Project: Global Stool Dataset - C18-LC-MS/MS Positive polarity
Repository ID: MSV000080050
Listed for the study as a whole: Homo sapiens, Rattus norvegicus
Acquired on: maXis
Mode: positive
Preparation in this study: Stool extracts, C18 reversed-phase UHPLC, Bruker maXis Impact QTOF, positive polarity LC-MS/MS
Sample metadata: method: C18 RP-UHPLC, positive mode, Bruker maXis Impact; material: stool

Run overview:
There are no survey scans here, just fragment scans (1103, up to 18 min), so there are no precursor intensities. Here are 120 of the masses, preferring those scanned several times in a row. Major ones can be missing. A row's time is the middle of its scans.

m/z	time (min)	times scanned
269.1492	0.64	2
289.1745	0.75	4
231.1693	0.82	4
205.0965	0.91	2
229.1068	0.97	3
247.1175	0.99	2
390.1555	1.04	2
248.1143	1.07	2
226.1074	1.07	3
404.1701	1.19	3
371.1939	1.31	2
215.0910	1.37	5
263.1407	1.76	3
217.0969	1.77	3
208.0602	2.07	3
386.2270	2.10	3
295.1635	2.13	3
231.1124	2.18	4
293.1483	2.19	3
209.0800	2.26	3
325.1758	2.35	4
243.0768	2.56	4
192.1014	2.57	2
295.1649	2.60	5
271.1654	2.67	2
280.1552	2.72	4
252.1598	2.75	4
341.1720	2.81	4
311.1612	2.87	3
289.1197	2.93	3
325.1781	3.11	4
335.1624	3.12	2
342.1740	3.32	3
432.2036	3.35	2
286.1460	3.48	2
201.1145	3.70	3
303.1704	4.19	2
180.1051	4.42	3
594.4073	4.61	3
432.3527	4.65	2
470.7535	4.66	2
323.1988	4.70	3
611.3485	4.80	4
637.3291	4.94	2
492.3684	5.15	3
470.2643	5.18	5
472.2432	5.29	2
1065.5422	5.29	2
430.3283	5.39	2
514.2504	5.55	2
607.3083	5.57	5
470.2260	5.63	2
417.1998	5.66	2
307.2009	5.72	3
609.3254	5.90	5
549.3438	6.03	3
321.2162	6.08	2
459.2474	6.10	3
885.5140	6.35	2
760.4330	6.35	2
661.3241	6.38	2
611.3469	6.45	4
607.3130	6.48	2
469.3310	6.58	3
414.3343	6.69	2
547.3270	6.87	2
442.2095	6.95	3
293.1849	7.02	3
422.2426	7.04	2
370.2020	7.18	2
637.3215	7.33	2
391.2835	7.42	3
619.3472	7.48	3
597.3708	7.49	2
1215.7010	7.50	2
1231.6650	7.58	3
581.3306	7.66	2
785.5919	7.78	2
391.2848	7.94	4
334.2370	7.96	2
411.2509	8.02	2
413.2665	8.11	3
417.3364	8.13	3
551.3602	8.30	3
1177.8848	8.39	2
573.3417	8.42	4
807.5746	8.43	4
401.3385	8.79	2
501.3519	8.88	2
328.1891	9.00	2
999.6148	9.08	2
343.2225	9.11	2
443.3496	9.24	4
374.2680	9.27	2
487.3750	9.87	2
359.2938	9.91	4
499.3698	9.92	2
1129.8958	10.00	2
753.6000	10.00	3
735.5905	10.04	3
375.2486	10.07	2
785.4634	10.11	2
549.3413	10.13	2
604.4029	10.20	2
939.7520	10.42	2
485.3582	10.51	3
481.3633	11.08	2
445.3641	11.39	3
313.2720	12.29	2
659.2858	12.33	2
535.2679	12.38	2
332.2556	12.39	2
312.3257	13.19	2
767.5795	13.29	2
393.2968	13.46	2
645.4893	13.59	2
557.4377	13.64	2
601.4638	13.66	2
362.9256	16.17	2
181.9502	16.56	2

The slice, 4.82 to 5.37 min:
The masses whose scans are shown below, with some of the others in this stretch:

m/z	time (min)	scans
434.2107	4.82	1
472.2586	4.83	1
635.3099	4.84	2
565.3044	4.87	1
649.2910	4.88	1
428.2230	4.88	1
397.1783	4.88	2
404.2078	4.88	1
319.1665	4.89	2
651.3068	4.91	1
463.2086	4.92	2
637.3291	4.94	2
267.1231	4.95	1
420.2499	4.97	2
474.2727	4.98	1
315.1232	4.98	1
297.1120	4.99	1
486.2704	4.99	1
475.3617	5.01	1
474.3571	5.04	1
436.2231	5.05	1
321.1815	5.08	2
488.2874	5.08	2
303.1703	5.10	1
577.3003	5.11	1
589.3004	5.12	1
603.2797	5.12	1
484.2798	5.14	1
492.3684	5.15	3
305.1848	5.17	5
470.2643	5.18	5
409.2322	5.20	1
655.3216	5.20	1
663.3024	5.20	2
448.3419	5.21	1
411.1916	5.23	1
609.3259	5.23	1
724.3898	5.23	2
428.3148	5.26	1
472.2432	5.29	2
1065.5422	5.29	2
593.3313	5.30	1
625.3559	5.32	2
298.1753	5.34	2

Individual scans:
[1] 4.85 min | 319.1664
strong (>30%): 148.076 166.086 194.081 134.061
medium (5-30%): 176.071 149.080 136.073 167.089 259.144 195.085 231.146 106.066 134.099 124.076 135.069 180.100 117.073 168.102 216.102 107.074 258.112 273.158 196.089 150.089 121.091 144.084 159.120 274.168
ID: C17H23N2O4+; most likely C17H22N2O4 as [M+H]+. No structure assigned.
Fragment ions:
- 106.066 C7H8N+
- 124.076 C7H10NO+ (loss of C10H13NO3)
- 134.061 C8H8NO+ (loss of C9H15NO3)
- 136.073 C8H10NO+ (loss of C9H13NO3)
- 148.076 C9H10NO+ (loss of C8H13NO3)
- 166.086 C9H12NO2+ (loss of C8H11NO2)
- 168.102 C9H14NO2+ (loss of C8H9NO2)
- 176.071 C10H10NO2+ (loss of C7H13NO2)
- 194.081 C10H12NO3+ (loss of C7H11NO)
- 216.102 C13H14NO2+ (loss of C4H9NO2)
- 231.146 C14H19N2O+ (loss of C3H4O3)
- 258.112 C15H16NO3+ (loss of C2H7NO)
- 259.144 C15H19N2O2+ (loss of C2H4O2)
- 273.158 C16H21N2O2+ (loss of CH2O2)

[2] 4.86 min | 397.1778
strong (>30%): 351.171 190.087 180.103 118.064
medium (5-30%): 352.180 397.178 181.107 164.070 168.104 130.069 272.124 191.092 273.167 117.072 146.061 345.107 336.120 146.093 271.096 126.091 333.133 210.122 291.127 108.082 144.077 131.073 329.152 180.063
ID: [M+H]+ of C22H24N2O5; probably Benazeprilat, O=C(O)CN1C(=O)C(NC(CCc2ccccc2)C(=O)O)CCc2ccccc21 or a near isomer.
Fragment ions:
- 108.082 C7H10N+
- 118.064 C8H8N+
- 126.091 C7H12NO+
- 146.061 C9H8NO+
- 164.070 C9H10NO2+
- 180.063 C9H10NO3+
- 190.087 C11H12NO2+
- 271.096 C16H15O4+ (loss of C6H10N2O)
- 272.124 C16H18NO3+ (loss of C6H7NO2)
- 336.120 C20H18NO4+ (loss of C2H7NO)
- 351.171 C21H23N2O3+ (loss of CH2O2)
- 397.178 C22H25N2O5+ precursor

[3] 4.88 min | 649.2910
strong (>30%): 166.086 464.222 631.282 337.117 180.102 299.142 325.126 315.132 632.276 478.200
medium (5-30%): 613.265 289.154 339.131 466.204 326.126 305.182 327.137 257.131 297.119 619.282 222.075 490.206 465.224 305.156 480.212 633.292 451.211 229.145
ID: Tentative formulas, best first: C39H41N2O7+, score 0.23. Mass differences fit H2O to 631.282, CH2O to 619.282, 2 H2O to 613.265.

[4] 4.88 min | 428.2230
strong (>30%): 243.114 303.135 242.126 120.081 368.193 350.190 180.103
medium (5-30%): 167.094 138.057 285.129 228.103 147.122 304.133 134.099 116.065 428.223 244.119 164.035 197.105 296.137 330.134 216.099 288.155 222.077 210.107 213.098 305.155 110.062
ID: By mass alone: 147.122 C5H15N4O+.

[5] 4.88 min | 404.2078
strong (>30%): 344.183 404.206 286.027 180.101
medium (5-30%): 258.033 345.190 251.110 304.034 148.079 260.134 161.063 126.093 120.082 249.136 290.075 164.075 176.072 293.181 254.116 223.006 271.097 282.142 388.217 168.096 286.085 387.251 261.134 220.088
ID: Best ion formula, uncertain: C20H31NNaO6+. A better scan would help confirm this.
Fragment ions:
- 120.082 C8H10N+
- 254.116 C14H17NNaO2+ (loss of C6H14O4)
- 261.134 C12H21O6+ (loss of C8H10NNa)
- 404.206 C20H31NNaO6+ precursor

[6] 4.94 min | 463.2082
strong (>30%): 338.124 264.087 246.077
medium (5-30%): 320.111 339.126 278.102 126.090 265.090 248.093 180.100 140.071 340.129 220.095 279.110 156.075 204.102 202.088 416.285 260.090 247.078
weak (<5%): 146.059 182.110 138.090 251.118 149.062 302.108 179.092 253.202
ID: No annotation.

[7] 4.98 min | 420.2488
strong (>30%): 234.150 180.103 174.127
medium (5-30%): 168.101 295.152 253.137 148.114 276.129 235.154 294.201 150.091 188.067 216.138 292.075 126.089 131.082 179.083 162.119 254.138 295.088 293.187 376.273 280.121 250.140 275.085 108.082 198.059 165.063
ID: Best ion formula, uncertain: C22H34N3O5+. A better scan would help confirm this.
Fragment ions:
- 126.089 C7H12NO+
- 131.082 C5H11N2O2+
- 150.091 C9H12NO+
- 168.101 C9H14NO2+
- 174.127 C12H16N+
- 188.067 C6H10N3O4+
- 216.138 C14H18NO+
- 234.150 C14H20NO2+ (loss of C8H14N2O3)
- 294.201 C12H28N3O5+ (loss of C10H6)
- 295.152 C16H23O5+ (loss of C6H11N3)

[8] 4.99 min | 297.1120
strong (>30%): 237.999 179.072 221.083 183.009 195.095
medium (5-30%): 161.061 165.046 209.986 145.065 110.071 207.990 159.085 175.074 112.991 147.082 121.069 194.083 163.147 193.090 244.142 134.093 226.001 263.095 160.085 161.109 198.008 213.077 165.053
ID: Ion formula C18H17O4+; adduct and structure open. This ion alone may not settle the call. Much of the strong signal is not assigned to this ion.

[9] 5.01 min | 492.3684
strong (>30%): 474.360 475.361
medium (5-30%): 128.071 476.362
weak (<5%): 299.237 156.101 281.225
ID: C29H50NO5+; most likely C29H49NO5 as [M+H]+. No structure assigned.
Fragment ions:
- 128.071 C6H10NO2+
- 474.360 C29H48NO4+ (loss of H2O)

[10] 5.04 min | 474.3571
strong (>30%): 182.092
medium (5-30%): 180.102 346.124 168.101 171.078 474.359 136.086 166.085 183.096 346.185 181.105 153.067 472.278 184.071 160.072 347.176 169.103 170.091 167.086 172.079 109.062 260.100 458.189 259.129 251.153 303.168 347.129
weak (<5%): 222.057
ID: Best ion formula, uncertain: C29H48NO4+. A better scan would help confirm this.
Fragment ions:
- 109.062 C7H9O+
- 166.085 C9H12NO2+
- 167.086 C13H11+
- 168.101 C9H14NO2+
- 171.078 C12H11O+
- 259.129 C16H19O3+
- 474.359 C29H48NO4+ precursor

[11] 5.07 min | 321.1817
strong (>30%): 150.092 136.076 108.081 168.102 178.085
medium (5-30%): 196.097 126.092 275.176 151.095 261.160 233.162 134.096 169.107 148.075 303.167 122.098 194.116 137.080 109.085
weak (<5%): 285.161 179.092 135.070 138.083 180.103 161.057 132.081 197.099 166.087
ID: C17H25N2O4+; most likely C17H24N2O4 as [M+H]+. No structure assigned.
Fragment ions:
- 108.081 C7H10N+
- 126.092 C7H12NO+ (loss of C10H13NO3)
- 134.096 C9H12N+ (loss of C8H13NO4)
- 136.076 C8H10NO+ (loss of C9H15NO3)
- 148.075 C9H10NO+ (loss of C8H15NO3)
- 150.092 C9H12NO+ (loss of C8H13NO3)
- 168.102 C9H14NO2+ (loss of C8H11NO2)
- 178.085 C10H12NO2+ (loss of C7H13NO2)
- 194.116 C11H16NO2+ (loss of C6H9NO2)
- 196.097 C10H14NO3+ (loss of C7H11NO)
- 233.162 C14H21N2O+ (loss of C3H4O3)
- 261.160 C15H21N2O2+ (loss of C2H4O2)
- 275.176 C16H23N2O2+ (loss of CH2O2)
- 285.161 C17H21N2O2+ (loss of 2 H2O)
- 303.167 C17H23N2O3+ (loss of H2O)

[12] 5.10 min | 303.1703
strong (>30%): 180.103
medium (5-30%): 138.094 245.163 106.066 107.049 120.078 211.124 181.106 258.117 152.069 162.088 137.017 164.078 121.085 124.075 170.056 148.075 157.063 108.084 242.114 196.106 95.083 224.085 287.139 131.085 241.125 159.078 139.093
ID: C17H23N2O3+; most likely C17H22N2O3 as [M+H]+. No structure assigned. A better scan would help confirm this.
Fragment ions:
- 106.066 C7H8N+ (loss of C10H15NO3)
- 107.049 C7H7O+ (loss of C10H16N2O2)
- 121.085 C5H13O3+ (loss of C12H10N2)
- 124.075 C7H10NO+ (loss of C10H13NO2)
- 131.085 C10H11+ (loss of C7H12N2O3)
- 148.075 C9H10NO+ (loss of C8H13NO2)
- 152.069 C8H10NO2+ (loss of C9H13NO)
- 157.063 C11H9O+ (loss of C6H14N2O2)
- 159.078 C11H11O+ (loss of C6H12N2O2)
- 211.124 C14H15N2+ (loss of C3H8O3)
- 242.114 C15H16NO2+ (loss of C2H7NO)
- 245.163 C15H21N2O+ (loss of C2H2O2)
- 287.139 C16H19N2O3+ (loss of CH4)

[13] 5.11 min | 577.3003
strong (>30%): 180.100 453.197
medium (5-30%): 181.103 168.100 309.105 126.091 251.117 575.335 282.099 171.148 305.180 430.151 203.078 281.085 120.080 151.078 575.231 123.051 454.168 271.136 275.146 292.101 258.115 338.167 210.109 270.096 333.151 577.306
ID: No confident match or formula.

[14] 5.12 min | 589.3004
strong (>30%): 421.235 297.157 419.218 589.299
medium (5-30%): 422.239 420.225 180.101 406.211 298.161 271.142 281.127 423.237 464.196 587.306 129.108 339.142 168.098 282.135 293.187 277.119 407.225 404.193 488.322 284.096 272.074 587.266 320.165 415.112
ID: Best ion formula, uncertain: C33H41N4O6+. A better scan would help confirm this.
Fragment ions:
- 168.098 C4H14N3O4+
- 271.142 C16H19N2O2+
- 281.127 C17H17N2O2+
- 320.165 C21H22NO2+
- 339.142 C18H19N4O3+
- 404.193 C24H26N3O3+ (loss of C9H15NO3)
- 415.112 C25H19O6+ (loss of C8H22N4)
- 589.299 C33H41N4O6+ precursor
Ranked candidates for C33H40N4O6 [M+H]+:
- C=CC1=C(C)C(CC2=NC(=Cc3[nH]c(CC4NC(=O)C(C)=C4CC)c(C)c3CCC(=O)O)C(CCC(=O)O)=C2C)NC1=O, p=0.29
- something else, p=0.71

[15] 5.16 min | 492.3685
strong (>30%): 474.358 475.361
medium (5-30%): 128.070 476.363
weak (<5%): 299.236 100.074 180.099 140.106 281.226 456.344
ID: C29H50NO5+; most likely C29H49NO5 as [M+H]+. No structure assigned.
Fragment ions:
- 128.070 C6H10NO2+
- 299.236 C21H31O+ (loss of C8H19NO4)
- 474.358 C29H48NO4+ (loss of H2O)

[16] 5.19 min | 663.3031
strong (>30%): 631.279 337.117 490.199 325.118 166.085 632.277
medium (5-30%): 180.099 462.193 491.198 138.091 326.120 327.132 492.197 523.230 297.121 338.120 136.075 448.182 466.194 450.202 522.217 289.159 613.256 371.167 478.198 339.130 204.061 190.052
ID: C35H43N4O9+; most likely C35H42N4O9 as [M+H]+. No structure assigned.
Fragment ions:
- 136.075 C8H10NO+
- 138.091 C8H12NO+
- 166.085 C9H12NO2+
- 204.061 C6H10N3O5+
- 289.159 C21H21O+
- 448.182 C25H26N3O5+
- 462.193 C27H28NO6+
- 478.198 C26H28N3O6+ (loss of C9H15NO3)
- 522.217 C28H32N3O7+ (loss of C7H11NO2)
- 523.230 C30H35O8+ (loss of C5H8N4O)
- 631.279 C34H39N4O8+ (loss of CH4O)
Ranked candidates for C35H42N4O9 [M+H]+:
- COC(=O)C1C(=O)c2c([nH]c(Cc3[nH]c(C=O)c(C)c3CCO)c2C)C1c1[nH]c(CC2NC(=O)C(CCO)=C2C)c(C)c1CCC(=O)O (in silico), p=0.22
- something else, p=0.78

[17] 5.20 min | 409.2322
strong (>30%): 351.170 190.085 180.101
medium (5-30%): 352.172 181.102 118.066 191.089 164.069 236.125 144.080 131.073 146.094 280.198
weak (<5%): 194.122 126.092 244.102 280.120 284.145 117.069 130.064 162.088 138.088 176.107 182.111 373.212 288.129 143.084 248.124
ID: Tentative formulas, best first: C21H33N2O6+, score 0.15.

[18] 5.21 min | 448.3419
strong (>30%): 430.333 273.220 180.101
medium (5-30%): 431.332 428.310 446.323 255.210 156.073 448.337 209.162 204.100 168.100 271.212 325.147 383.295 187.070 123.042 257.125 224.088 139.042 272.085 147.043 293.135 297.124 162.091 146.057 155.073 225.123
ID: Ion formula C27H46NO4+; adduct and structure open.
Fragment ions:
- 123.042 C7H7O2+
- 147.043 C9H7O2+
- 162.091 C10H12NO+
- 168.100 C9H14NO2+
- 204.100 C12H14NO2+
- 224.088 C11H14NO4+
- 255.210 C19H27+ (loss of C8H19NO4)
- 273.220 C19H29O+ (loss of C8H17NO3)
- 383.295 C26H39O2+
- 430.333 C27H44NO3+ (loss of H2O)
- 448.337 C27H46NO4+ precursor

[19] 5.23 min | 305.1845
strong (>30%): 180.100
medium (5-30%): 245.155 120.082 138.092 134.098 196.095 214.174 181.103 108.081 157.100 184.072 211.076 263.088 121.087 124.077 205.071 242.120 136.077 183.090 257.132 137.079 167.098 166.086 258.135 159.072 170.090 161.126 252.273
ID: Best ion formula, uncertain: C17H25N2O3+. A better scan would help confirm this.
Fragment ions:
- 108.081 C7H10N+ (loss of C10H15NO3)
- 120.082 C8H10N+ (loss of C9H15NO3)
- 136.077 C8H10NO+ (loss of C9H15NO2)
- 138.092 C8H12NO+ (loss of C9H13NO2)
- 157.100 C12H13+ (loss of C5H12N2O3)
- 161.126 C7H17N2O2+ (loss of C10H8O)
- 166.086 C9H12NO2+ (loss of C8H13NO)
- 196.095 C10H14NO3+ (loss of C7H11N)
- 245.155 C16H21O2+ (loss of CH4N2O)

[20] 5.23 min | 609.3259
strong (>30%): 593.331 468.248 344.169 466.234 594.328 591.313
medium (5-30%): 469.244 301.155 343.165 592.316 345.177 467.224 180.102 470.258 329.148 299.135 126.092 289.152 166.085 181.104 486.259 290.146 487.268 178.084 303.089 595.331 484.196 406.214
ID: C33H45N4O7+; most likely C33H44N4O7 as [M+H]+. No structure assigned. Likely class: Tetrapyrroles and derivatives.
Fragment ions:
- 126.092 C7H12NO+
- 166.085 C9H12NO2+
- 344.169 C16H26NO7+
- 406.214 C24H28N3O3+
- 470.258 C26H36N3O5+ (loss of C7H9NO2)
- 591.313 C33H43N4O6+ (loss of H2O)
Ranked candidates for C33H44N4O7 [M+H]+:
- C=CC1=C(C)C(Cc2[nH]c(Cc3[nH]c(CC4NC(=O)C(C)C4CCO)c(C)c3CCC(=O)O)c(CCC(=O)O)c2C)NC1=O, p=0.15
- C=CC1=C(C)C(C(O)C2NC(=Cc3[nH]c(CC4NC(=O)C(C)C4CC)c(C)c3CCC(=O)O)C(CCC(=O)O)=C2C)NC1=O (in silico), p=0.03
- something else, p=0.82

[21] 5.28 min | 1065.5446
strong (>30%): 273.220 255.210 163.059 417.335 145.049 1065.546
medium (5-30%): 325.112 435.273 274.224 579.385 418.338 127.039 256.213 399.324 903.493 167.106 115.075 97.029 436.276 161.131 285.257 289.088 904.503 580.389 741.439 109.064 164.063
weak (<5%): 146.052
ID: Ion formula C51H85O23+; adduct and structure open.
Fragment ions:
- 97.029 C5H5O2+
- 109.064 C7H9O+
- 115.075 C6H11O2+
- 127.039 C6H7O3+
- 145.049 C6H9O4+
- 161.131 C12H17+
- 163.059 C6H11O5+
- 167.106 C10H15O2+
- 255.210 C19H27+
- 273.220 C19H29O+
- 285.257 C21H33+
- 325.112 C12H21O10+
- 399.324 C27H43O2+
- 417.335 C27H45O3+
- 435.273 C25H39O6+
- 741.439 C39H65O13+
- 903.493 C45H75O18+ (loss of C6H10O5)
- 1065.546 C51H85O23+ precursor

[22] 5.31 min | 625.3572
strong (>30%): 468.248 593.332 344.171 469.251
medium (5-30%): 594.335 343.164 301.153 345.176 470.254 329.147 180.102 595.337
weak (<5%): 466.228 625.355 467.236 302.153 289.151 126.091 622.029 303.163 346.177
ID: C34H49N4O7+; most likely C34H48N4O7 as [M+H]+. No structure assigned. Likely class: Tetrapyrroles and derivatives.
Fragment ions:
- 301.153 C17H21N2O3+
- 593.332 C33H45N4O6+ (loss of CH4O)
- 625.355 C34H49N4O7+ precursor

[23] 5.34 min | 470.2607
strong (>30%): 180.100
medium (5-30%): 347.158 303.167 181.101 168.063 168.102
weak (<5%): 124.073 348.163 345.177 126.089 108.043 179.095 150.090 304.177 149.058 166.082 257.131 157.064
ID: Best ion formula, uncertain: C26H36N3O5+.
Fragment ions:
- 124.073 C7H10NO+
- 168.063 C8H10NO3+
- 168.102 C9H14NO2+
- 181.101 C14H13+
- 303.167 C17H23N2O3+ (loss of C9H13NO2)
- 345.177 C19H25N2O4+ (loss of C7H11NO)
- 347.158 C18H23N2O5+ (loss of C8H13N)

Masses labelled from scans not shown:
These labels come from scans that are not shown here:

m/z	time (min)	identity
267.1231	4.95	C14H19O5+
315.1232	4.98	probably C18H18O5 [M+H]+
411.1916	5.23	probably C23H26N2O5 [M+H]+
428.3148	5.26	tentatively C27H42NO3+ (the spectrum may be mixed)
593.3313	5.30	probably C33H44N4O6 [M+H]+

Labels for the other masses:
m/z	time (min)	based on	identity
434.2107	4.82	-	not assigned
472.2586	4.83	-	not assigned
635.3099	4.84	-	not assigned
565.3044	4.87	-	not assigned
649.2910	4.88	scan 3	not assigned
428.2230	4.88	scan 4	not assigned
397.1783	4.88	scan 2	likely Benazeprilat or an isomer, C22H24N2O5 [M+H]+
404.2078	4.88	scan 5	tentatively C20H31NNaO6+
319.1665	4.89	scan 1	probably C17H22N2O4 [M+H]+
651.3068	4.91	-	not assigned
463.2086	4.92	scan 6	not assigned
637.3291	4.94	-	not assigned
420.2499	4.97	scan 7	tentatively C22H34N3O5+
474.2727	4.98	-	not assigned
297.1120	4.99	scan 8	probably C18H17O4+ (the spectrum may be mixed)
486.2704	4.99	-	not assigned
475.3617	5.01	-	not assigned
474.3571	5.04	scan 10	tentatively C29H48NO4+
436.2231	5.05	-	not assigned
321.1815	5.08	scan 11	probably C17H24N2O4 [M+H]+
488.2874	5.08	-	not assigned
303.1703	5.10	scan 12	probably C17H22N2O3 [M+H]+
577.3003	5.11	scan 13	not assigned
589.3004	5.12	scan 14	tentatively C33H41N4O6+
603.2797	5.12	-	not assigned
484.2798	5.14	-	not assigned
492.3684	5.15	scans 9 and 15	probably C29H49NO5 [M+H]+
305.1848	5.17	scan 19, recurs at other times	tentatively C17H25N2O3+ (perhaps background, or a peak's tail)
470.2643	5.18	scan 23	tentatively C26H36N3O5+
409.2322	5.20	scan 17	not assigned
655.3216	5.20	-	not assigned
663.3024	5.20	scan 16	probably C35H42N4O9 [M+H]+
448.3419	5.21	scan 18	C27H46NO4+
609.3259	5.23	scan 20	probably C33H44N4O7 [M+H]+
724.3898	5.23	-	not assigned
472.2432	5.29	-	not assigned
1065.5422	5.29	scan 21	C51H85O23+
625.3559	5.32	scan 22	probably C34H48N4O7 [M+H]+
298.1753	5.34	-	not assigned